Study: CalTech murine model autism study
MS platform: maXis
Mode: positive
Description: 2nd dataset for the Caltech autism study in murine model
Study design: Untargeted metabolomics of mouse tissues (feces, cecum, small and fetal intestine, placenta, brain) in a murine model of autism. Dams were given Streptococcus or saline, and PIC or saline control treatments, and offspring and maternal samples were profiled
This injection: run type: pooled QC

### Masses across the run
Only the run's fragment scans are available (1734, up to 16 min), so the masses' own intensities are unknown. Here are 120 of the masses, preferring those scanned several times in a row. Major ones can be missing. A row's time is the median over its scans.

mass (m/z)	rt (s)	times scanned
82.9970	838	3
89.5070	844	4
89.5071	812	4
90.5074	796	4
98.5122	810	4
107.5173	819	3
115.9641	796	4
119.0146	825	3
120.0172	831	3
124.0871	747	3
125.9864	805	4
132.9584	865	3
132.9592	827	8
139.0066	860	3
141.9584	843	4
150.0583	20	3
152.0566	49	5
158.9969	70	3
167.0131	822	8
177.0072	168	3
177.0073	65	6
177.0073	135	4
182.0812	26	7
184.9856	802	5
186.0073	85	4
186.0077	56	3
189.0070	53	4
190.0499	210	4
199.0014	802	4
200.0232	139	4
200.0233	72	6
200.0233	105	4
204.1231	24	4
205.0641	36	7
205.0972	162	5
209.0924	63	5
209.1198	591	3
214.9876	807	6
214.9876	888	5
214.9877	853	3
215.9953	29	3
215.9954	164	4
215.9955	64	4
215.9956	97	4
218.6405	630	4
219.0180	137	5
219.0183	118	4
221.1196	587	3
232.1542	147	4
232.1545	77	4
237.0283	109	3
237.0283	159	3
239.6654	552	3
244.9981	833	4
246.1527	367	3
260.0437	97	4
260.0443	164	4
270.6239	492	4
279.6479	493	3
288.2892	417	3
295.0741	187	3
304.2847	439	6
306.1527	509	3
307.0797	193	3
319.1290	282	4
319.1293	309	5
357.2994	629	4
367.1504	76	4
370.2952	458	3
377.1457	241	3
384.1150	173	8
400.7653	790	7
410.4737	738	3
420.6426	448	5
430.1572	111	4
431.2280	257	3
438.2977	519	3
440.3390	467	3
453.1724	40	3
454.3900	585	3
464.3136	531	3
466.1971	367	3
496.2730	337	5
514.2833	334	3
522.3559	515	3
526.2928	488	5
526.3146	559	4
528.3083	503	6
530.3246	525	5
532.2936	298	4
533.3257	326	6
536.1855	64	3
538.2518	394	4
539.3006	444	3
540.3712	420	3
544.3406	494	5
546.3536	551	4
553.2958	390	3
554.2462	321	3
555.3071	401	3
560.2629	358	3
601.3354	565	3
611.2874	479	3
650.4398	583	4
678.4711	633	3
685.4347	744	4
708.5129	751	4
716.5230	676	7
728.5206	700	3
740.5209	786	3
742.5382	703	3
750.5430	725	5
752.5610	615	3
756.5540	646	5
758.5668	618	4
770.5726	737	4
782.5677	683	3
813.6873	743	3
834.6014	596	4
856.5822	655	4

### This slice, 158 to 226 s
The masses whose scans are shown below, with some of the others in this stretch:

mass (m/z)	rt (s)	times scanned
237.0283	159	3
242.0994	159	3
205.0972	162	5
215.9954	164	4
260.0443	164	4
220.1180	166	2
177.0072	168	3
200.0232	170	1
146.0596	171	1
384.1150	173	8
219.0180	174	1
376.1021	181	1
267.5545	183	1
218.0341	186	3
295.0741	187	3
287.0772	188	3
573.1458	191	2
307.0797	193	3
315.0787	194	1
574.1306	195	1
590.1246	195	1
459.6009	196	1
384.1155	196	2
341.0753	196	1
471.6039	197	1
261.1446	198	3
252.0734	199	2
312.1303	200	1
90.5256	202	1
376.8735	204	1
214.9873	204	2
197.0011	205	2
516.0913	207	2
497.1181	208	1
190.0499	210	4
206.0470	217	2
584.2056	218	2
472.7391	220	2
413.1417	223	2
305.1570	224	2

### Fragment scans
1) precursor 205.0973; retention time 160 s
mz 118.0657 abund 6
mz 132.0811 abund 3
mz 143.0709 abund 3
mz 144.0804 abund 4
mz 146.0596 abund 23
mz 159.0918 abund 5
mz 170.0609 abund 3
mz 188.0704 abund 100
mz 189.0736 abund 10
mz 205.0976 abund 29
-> Putatively Tryptophan (C11H12N2O2, [M+H]+): NC(Cc1c[nH]c2ccccc12)C(=O)O The isomer O=C(O)CNCc1c[nH]c2ccccc12 fits about as well. Class: Indoles and derivatives.

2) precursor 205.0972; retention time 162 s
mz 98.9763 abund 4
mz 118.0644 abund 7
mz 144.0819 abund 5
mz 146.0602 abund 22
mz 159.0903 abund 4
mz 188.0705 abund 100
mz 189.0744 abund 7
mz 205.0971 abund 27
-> C11H12N2O2, seen as [M+H]+. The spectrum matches Tryptophan, NC(Cc1c[nH]c2ccccc12)C(=O)O (MSI level 2). Ambiguous: O=C(O)CNCc1c[nH]c2ccccc12 fits too. Belongs to Organoheterocyclic compounds / Indoles and derivatives.

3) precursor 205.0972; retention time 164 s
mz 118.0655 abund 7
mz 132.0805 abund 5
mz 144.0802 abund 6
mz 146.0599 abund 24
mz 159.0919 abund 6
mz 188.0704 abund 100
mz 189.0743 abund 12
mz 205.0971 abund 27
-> C11H12N2O2, seen as [M+H]+. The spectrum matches Tryptophan, NC(Cc1c[nH]c2ccccc12)C(=O)O (MSI level 2). Alternative with the same formula: O=C(O)CNCc1c[nH]c2ccccc12. Class: Organoheterocyclic compounds > Indoles and derivatives.

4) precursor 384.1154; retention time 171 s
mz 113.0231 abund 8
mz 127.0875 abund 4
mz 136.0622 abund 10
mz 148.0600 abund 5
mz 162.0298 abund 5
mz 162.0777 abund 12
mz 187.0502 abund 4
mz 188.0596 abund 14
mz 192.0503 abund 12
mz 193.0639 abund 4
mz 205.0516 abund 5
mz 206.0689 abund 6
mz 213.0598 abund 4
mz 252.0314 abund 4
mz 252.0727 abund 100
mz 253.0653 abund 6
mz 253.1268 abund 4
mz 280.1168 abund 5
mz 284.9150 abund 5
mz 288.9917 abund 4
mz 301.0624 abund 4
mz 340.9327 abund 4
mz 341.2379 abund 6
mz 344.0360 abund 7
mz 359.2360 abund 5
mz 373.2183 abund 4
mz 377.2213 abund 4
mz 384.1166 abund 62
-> Tentative: S-N6-succinyladenosine (C14H17N5O8, [M+H]+), O=C(O)CC(Nc1ncnc2c1ncn2C1OC(CO)C(O)C1O)C(=O)O, or a close isomer. Class: Purine nucleosides.

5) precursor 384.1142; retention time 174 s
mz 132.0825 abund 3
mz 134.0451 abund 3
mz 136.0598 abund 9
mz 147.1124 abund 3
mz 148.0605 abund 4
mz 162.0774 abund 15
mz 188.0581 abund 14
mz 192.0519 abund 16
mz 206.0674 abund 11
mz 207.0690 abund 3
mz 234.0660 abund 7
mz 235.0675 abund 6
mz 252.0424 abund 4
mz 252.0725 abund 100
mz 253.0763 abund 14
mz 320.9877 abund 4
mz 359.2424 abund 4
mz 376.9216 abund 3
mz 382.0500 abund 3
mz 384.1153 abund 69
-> Level 3: C14H17N5O8 | [M+H]+ | S-N6-succinyladenosine or isomer | O=C(O)CC(Nc1ncnc2c1ncn2C1OC(CO)C(O)C1O)C(=O)O. Compound class: Nucleosides, nucleotides, and analogues / Purine nucleosides.

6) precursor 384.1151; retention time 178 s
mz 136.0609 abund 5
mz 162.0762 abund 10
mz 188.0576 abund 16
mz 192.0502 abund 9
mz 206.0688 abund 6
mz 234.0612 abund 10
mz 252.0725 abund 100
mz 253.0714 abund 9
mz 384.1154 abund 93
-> C14H17N5O8, seen as [M+H]+. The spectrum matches S-N6-succinyladenosine, c1nc2c(NC(CC(=O)O)C(=O)O)ncnc2n1C1OC(CO)C(O)C1O (MSI level 2). Compound class: Nucleosides, nucleotides, and analogues > Purine nucleosides.

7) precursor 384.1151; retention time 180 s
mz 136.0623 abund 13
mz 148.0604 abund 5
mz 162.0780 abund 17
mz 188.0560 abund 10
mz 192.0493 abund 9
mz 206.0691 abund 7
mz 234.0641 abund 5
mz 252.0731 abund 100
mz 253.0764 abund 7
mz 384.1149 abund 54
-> Level 2: S-N6-succinyladenosine | C14H17N5O8 | [M+H]+ | O=C(O)CC(Nc1ncnc2c1ncn2C1OC(CO)C(O)C1O)C(=O)O. Class: Purine nucleosides.

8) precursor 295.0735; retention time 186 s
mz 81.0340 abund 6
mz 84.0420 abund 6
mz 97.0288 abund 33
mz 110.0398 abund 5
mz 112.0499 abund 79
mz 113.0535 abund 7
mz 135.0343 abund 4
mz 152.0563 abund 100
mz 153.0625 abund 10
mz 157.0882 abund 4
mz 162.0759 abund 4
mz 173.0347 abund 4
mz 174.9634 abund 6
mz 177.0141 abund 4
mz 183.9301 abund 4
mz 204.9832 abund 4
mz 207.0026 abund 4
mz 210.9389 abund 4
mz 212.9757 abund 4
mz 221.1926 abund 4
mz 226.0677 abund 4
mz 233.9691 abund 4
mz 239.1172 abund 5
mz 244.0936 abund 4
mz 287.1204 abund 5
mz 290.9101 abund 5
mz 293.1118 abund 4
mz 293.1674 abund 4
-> Not annotated.

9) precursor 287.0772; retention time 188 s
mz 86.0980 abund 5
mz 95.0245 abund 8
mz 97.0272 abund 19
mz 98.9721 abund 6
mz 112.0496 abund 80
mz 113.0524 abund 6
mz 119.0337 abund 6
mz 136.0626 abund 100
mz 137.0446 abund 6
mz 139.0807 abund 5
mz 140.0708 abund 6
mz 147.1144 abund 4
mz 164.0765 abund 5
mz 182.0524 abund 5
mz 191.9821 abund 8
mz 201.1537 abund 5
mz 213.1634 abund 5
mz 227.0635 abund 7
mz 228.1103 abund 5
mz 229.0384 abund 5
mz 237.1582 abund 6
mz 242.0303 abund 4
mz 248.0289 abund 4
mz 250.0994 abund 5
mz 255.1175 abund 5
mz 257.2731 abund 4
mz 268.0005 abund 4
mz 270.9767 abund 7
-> Not annotated.

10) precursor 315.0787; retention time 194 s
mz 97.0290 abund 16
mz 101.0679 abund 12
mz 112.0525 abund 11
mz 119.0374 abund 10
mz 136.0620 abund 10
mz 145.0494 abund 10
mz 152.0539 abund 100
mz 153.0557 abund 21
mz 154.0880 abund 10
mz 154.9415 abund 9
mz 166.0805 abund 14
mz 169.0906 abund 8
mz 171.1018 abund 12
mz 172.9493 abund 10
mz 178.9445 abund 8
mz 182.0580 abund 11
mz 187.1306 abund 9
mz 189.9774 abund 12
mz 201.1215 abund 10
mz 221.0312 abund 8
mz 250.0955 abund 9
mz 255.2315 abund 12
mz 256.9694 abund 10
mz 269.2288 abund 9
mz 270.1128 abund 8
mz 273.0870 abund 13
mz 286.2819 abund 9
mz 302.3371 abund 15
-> No confident match or formula.

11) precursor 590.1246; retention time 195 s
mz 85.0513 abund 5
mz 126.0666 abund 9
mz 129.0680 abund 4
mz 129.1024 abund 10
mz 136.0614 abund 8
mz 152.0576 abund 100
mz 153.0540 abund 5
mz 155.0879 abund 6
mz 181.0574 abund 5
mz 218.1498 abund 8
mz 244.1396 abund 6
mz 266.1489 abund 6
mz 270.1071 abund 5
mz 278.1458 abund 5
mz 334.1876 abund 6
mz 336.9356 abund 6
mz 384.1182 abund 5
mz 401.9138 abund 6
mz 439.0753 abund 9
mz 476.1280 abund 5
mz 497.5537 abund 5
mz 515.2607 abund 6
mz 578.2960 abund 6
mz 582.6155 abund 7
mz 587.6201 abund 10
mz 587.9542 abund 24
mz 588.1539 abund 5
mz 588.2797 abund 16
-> Tentative composition C19H25N7O13P+. Likely class: Purine nucleotides.
Chance of each structure for C19H24N7O13P [M+H]+:
Nc1nc2c(ncn2C2OC(CO)C(OP(=O)(O)OCC3OC(n4ccc(=O)[nH]c4=O)C(O)C3O)C2O)c(=O)[nH]1 21%
N=c1nc(O)c2ncn(C3OC(COP(=O)(O)OC4C(O)C(CO)OC4n4ccc(O)nc4=O)C(O)C3O)c2[nH]1 15%
Nc1nc2c(ncn2C2OC(COP(=O)(O)OC3C(CO)OC(n4ccc(=O)[nH]c4=O)C3O)C(O)C2O)c(=O)[nH]1 8%
Nc1nc2c(ncn2C2OC(CO)C(O)C2OP(=O)(O)OC2C(O)C(CO)OC2n2ccc(=O)[nH]c2=O)c(=O)[nH]1 3%
not listed 53%

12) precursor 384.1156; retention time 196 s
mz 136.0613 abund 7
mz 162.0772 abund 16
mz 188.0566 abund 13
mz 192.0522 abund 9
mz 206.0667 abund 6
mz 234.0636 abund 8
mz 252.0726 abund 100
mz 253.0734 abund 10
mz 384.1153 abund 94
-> Putatively S-N6-succinyladenosine (C14H17N5O8, [M+H]+): O=C(O)CC(Nc1ncnc2c1ncn2C1OC(CO)C(O)C1O)C(=O)O A positional isomer or stereoisomer could give the same spectrum. Compound class: Nucleosides, nucleotides, and analogues > Purine nucleosides.

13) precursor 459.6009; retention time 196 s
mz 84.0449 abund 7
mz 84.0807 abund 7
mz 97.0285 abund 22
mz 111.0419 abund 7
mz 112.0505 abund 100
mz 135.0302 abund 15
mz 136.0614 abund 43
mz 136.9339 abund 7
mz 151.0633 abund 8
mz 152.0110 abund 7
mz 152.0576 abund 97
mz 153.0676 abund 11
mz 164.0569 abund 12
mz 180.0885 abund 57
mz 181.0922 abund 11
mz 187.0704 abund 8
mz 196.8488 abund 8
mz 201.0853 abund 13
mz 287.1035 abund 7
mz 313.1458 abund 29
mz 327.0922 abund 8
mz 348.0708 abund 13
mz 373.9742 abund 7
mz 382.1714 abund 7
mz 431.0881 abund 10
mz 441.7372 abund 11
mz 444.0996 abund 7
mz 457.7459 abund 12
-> Unassigned.

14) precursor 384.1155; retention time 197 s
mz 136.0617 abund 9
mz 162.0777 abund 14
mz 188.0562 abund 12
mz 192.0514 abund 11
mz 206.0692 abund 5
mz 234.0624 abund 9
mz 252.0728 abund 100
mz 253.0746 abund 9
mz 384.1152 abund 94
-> C14H17N5O8, seen as [M+H]+. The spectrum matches S-N6-succinyladenosine, O=C(O)CC(Nc1ncnc2c1ncn2C1OC(CO)C(O)C1O)C(=O)O (MSI level 2). Compound class: Nucleosides, nucleotides, and analogues > Purine nucleosides.

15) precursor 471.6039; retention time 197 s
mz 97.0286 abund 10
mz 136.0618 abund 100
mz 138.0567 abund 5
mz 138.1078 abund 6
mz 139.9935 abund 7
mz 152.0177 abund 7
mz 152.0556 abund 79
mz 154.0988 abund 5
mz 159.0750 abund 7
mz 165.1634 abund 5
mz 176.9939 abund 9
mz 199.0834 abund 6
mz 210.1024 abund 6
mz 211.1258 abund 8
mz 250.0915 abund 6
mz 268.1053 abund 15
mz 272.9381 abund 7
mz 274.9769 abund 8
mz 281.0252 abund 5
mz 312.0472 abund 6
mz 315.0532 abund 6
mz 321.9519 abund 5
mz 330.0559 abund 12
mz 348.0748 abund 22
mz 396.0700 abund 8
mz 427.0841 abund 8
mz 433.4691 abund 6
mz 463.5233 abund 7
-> Not annotated.

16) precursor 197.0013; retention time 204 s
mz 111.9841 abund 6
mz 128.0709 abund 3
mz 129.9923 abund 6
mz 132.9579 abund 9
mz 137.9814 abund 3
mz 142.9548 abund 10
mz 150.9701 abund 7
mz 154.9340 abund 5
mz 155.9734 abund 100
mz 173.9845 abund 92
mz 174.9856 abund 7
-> Likely inorganic or metal-containing ion.

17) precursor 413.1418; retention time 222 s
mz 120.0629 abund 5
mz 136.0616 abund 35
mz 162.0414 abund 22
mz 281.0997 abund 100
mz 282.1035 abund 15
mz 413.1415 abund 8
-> Putatively N6-Threonylcarbamoyladenosine (C15H20N6O8, [M+H]+): n1cnc(NC(=O)NC(C(=O)O)C(C)O)c2ncn(C3OC(CO)C(O)C3O)c12 No standard was run, so an isomer is possible. Class: Nucleosides, nucleotides, and analogues / Purine nucleosides.

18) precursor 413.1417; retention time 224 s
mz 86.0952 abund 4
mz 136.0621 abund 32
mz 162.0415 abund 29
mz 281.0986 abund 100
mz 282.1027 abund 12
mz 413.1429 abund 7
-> Putatively N6-Threonylcarbamoyladenosine (C15H20N6O8, [M+H]+): CC(O)C(NC(=O)Nc1ncnc2c1ncn2C1OC(CO)C(O)C1O)C(=O)O A positional isomer or stereoisomer could give the same spectrum. Class: Purine nucleosides.

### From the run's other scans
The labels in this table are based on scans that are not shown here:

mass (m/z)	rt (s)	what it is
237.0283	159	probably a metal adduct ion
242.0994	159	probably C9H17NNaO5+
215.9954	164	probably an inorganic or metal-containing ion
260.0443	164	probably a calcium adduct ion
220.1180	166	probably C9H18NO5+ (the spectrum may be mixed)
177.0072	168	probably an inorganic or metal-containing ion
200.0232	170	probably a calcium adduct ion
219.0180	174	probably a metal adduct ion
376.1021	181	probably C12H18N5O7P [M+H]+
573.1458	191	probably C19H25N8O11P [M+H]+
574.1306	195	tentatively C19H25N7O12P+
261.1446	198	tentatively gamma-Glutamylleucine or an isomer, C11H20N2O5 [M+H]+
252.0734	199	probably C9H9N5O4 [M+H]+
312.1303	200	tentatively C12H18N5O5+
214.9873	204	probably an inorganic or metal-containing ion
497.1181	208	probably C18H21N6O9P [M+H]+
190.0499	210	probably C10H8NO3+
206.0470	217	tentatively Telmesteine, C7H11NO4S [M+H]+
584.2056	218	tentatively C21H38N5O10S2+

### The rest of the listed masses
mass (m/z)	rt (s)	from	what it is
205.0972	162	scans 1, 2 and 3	putatively Tryptophan or an isomer, C11H12N2O2 [M+H]+
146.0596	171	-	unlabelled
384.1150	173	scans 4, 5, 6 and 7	putatively S-N6-succinyladenosine, C14H17N5O8 [M+H]+
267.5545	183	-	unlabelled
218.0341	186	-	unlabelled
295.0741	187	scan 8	unlabelled
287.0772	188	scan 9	unlabelled
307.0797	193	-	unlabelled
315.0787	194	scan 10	unlabelled
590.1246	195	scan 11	tentatively C19H25N7O13P+
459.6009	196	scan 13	unlabelled
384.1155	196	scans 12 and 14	putatively S-N6-succinyladenosine, C14H17N5O8 [M+H]+
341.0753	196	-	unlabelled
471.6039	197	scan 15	unlabelled
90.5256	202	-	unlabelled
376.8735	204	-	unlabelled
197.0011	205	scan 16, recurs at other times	probably an inorganic or metal-containing ion (perhaps background, or a peak's tail)
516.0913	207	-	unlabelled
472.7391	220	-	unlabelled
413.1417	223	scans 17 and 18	putatively N6-Threonylcarbamoyladenosine, C15H20N6O8 [M+H]+
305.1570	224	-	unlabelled